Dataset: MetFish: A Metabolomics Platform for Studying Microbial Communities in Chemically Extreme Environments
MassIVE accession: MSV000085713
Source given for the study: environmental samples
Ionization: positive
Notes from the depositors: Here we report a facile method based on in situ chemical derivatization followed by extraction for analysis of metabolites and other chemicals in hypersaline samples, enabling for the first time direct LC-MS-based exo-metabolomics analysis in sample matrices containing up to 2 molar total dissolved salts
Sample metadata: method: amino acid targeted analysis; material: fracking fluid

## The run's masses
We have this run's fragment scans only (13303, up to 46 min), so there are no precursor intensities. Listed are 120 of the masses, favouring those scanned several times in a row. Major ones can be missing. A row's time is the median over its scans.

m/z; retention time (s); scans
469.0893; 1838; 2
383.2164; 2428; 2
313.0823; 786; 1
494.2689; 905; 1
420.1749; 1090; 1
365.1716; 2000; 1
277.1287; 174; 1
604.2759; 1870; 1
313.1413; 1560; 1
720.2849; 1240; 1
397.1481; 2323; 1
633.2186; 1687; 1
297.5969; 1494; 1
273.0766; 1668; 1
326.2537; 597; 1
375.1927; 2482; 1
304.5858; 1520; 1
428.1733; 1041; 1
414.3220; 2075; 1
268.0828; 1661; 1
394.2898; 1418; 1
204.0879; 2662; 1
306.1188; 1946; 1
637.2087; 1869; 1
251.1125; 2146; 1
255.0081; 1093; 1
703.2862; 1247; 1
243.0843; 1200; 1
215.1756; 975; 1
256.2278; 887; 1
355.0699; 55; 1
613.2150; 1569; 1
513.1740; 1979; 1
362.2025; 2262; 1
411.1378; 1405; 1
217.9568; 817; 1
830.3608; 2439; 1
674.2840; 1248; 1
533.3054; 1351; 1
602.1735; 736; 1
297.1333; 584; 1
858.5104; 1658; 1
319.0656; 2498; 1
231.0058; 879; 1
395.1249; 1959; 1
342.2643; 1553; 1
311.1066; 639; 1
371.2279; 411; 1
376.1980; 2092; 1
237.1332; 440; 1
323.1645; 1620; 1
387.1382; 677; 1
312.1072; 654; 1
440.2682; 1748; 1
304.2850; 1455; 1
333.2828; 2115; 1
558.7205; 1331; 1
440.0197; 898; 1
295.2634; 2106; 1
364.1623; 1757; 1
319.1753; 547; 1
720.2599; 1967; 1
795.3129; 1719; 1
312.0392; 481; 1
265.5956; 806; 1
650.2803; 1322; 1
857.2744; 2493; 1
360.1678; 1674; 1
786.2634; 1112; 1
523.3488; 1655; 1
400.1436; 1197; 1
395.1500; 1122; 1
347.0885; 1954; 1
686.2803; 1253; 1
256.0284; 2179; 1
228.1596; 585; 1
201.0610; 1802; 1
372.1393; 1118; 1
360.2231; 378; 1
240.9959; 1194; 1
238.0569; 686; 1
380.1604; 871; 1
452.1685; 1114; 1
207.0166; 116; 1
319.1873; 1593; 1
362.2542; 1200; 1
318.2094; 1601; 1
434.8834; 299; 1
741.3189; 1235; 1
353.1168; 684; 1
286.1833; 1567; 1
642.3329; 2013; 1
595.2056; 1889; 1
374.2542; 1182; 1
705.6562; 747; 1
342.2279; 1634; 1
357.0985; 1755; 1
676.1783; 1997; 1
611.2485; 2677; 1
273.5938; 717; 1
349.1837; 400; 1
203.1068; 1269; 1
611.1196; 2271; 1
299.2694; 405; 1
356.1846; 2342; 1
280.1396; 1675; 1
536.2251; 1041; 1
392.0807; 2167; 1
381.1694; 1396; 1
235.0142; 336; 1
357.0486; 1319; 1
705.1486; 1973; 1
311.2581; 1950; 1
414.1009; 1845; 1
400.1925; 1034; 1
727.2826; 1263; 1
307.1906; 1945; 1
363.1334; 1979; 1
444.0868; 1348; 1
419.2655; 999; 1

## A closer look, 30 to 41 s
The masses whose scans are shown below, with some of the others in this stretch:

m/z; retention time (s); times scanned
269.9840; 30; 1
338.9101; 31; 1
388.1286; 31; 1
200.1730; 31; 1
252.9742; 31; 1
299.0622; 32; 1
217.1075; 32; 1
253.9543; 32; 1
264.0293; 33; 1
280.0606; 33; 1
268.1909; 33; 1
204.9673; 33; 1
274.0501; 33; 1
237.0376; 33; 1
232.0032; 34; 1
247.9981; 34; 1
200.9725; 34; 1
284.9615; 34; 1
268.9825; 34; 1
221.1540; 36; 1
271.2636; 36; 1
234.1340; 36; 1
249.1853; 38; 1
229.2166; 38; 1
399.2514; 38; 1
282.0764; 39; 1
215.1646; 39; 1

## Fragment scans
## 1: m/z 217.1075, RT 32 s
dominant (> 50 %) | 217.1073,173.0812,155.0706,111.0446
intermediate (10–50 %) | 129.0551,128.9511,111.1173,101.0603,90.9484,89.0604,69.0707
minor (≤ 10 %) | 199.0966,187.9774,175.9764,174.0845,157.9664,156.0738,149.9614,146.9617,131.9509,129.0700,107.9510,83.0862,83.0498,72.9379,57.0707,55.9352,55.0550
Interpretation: Composition C10H17O5+; not identified further.

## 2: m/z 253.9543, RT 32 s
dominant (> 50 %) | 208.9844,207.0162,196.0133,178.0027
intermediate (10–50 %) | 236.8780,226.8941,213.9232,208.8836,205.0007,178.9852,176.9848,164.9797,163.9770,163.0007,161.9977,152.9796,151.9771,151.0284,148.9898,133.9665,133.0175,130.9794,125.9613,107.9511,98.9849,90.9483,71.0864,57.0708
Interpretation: No confident formula. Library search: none.

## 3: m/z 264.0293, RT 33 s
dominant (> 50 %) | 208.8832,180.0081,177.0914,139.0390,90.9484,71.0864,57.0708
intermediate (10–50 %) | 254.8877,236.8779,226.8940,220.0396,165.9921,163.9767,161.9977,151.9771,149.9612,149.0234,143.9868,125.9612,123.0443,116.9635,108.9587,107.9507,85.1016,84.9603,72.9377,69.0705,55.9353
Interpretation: Mass differences fit CO2 to 220.0396. Small ions: 69.0705 C5H9+, 57.0708 C4H9+. No confident formula. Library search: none.

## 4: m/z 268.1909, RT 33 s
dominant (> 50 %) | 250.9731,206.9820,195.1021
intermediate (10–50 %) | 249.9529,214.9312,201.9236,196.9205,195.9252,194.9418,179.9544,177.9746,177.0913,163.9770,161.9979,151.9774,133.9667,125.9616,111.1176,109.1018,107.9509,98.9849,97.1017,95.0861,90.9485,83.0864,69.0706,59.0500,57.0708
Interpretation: C15H26NO3+; most likely C15H22O3 as [M+NH4]+. No structure assigned. Some main peaks are unassigned, so the spectrum may be mixed.

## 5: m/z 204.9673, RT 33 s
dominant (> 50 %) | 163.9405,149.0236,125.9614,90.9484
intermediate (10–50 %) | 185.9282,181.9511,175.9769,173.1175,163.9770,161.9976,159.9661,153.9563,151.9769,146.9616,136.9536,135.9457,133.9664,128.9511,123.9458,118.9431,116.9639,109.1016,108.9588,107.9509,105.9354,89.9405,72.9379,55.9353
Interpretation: Reads as inorganic or metal-containing ion.

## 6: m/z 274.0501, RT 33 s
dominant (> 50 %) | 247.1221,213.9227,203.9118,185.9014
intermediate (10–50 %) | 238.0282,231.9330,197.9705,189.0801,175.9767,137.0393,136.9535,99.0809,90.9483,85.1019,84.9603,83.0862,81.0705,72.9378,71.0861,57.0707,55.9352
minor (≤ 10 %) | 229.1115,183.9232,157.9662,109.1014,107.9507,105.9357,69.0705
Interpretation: Small ions: 99.0809 C6H11O+, 83.0862 C6H11+, 81.0705 C6H9+, 71.0861 C5H11+, 57.0707 C4H9+. No confident formula. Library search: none.

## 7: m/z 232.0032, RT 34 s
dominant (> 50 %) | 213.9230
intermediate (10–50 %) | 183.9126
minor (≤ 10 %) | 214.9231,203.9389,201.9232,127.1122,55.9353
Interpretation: Reads as inorganic or metal-containing ion.

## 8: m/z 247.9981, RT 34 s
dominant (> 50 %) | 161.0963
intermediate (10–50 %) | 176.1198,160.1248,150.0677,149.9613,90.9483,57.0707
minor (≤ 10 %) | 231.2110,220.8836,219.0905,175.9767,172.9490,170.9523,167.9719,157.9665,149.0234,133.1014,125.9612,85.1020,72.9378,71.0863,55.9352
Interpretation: No confident formula. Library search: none.

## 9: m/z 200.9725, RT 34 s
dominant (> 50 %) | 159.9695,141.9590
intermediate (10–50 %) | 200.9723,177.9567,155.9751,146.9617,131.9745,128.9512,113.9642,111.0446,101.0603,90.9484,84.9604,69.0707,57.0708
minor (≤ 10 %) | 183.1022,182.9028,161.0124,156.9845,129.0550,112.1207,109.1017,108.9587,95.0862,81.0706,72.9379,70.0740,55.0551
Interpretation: Reads as inorganic or metal-containing ion.

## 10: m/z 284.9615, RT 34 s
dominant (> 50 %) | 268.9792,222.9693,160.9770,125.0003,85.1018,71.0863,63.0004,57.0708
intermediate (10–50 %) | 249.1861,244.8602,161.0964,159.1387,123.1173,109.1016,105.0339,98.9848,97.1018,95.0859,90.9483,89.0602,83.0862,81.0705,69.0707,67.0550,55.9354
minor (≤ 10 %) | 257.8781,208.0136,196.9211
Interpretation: C6H13Cl3O4P+; most likely C6H12Cl3O4P as [M+H]+. No structure assigned.
Ranked candidates for C6H12Cl3O4P [M+H]+:
  23% Tris(2-chloroethyl) phosphate, O=P(OCCCl)(OCCCl)OCCCl
  77% none of these

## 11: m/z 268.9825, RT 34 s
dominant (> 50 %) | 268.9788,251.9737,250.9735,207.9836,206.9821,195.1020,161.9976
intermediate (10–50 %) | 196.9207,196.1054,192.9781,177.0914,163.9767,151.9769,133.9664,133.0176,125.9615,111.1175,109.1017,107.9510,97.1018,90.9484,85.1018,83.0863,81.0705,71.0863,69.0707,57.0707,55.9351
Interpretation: Mass differences fit H2O to 250.9735. Small ions: 57.0707 C4H9+. No confident formula. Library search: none.

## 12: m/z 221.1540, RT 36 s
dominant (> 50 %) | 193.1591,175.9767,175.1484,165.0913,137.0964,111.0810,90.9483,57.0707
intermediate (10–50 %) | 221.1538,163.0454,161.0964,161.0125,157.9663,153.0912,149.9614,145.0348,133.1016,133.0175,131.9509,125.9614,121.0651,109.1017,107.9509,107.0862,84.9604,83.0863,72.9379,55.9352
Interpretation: Composition C14H21O2+; not identified further.

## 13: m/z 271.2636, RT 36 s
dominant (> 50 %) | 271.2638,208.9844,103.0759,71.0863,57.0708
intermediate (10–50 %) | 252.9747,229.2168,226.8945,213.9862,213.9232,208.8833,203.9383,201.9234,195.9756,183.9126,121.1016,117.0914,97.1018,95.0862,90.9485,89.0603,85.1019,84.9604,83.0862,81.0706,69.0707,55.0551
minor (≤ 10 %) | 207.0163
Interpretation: C17H35O2+; most likely C17H34O2 as [M+H]+. No structure assigned. Class: Fatty Acyls.
Ranked candidates for C17H34O2 [M+H]+:
  36% Methyl hexadecanoate, CCCCCCCCCCCCCCCC(=O)OC
  64% none of these

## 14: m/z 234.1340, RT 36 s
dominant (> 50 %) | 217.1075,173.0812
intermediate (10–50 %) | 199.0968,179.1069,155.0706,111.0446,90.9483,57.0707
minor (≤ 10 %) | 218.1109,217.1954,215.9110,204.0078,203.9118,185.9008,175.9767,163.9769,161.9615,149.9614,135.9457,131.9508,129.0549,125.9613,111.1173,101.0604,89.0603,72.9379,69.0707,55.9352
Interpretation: Composition C10H20NO5+; not identified further.

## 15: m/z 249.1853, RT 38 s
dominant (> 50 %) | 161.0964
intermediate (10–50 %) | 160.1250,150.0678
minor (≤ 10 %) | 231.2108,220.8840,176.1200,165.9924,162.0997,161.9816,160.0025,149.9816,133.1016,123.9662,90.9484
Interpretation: C16H25O2+; most likely C16H24O2 as [M+H]+. No structure assigned.

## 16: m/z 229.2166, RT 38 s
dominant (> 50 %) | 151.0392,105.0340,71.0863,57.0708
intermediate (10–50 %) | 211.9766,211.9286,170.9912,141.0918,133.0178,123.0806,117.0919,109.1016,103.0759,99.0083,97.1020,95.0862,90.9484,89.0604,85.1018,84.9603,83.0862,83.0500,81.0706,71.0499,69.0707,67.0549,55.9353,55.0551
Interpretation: C14H29O2+; most likely C14H28O2 as [M+H]+. No structure assigned.

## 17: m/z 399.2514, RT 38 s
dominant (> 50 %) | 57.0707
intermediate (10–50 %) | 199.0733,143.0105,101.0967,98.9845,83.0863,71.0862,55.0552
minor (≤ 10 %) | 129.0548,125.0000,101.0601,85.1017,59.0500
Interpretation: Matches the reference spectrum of Tri(butoxyethyl)phosphate. Formula C18H39O7P, ion [M+H]+, structure CCCCOCCOP(=O)(OCCOCCCC)OCCOCCCC. Stereochemistry is not determined. (Organic acids and derivatives > Organic phosphoric acids and derivatives)

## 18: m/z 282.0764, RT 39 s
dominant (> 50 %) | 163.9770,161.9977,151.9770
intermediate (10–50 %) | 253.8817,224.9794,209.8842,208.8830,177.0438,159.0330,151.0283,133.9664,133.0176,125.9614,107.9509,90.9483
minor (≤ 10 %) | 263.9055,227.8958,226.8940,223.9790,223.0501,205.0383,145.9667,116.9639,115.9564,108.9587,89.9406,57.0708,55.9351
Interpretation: Small ions: 57.0708 C4H9+. No confident formula. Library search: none.

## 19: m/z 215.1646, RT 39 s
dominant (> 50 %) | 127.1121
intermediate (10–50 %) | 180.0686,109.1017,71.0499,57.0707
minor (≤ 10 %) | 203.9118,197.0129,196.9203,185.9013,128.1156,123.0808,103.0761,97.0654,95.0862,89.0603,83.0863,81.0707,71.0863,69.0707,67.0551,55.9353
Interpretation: C12H23O3+; most likely C12H22O3 as [M+H]+. No structure assigned.

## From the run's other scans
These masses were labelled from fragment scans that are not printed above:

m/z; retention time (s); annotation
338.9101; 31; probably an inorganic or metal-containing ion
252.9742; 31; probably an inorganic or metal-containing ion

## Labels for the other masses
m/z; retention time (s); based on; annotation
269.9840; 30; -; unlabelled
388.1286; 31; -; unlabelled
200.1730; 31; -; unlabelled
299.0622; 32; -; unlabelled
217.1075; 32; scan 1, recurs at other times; C10H17O5+ (perhaps background, or a peak's tail)
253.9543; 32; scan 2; unlabelled
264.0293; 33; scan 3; unlabelled
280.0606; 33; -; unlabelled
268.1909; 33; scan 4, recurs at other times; probably C15H22O3 [M+NH4]+ (the spectrum may be mixed) (perhaps background, or a peak's tail)
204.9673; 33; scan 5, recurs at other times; probably an inorganic or metal-containing ion (perhaps background, or a peak's tail)
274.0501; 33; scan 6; unlabelled
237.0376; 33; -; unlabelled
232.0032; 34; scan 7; probably an inorganic or metal-containing ion
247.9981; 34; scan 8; unlabelled
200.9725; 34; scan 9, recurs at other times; probably an inorganic or metal-containing ion (perhaps background, or a peak's tail)
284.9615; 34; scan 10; probably C6H12Cl3O4P [M+H]+
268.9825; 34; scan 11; unlabelled
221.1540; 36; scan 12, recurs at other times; C14H21O2+ (perhaps background, or a peak's tail)
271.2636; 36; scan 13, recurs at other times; probably C17H34O2 [M+H]+ (perhaps background, or a peak's tail)
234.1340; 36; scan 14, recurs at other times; C10H20NO5+ (perhaps background, or a peak's tail)
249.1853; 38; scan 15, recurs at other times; probably C16H24O2 [M+H]+ (perhaps background, or a peak's tail)
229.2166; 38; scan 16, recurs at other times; probably C14H28O2 [M+H]+ (perhaps background, or a peak's tail)
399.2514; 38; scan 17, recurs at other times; putatively Tri(butoxyethyl)phosphate, C18H39O7P [M+H]+, usually a lab contaminant (perhaps background, or a peak's tail)
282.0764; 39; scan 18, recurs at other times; unlabelled (perhaps background, or a peak's tail)
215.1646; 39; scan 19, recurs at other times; probably C12H22O3 [M+H]+ (perhaps background, or a peak's tail)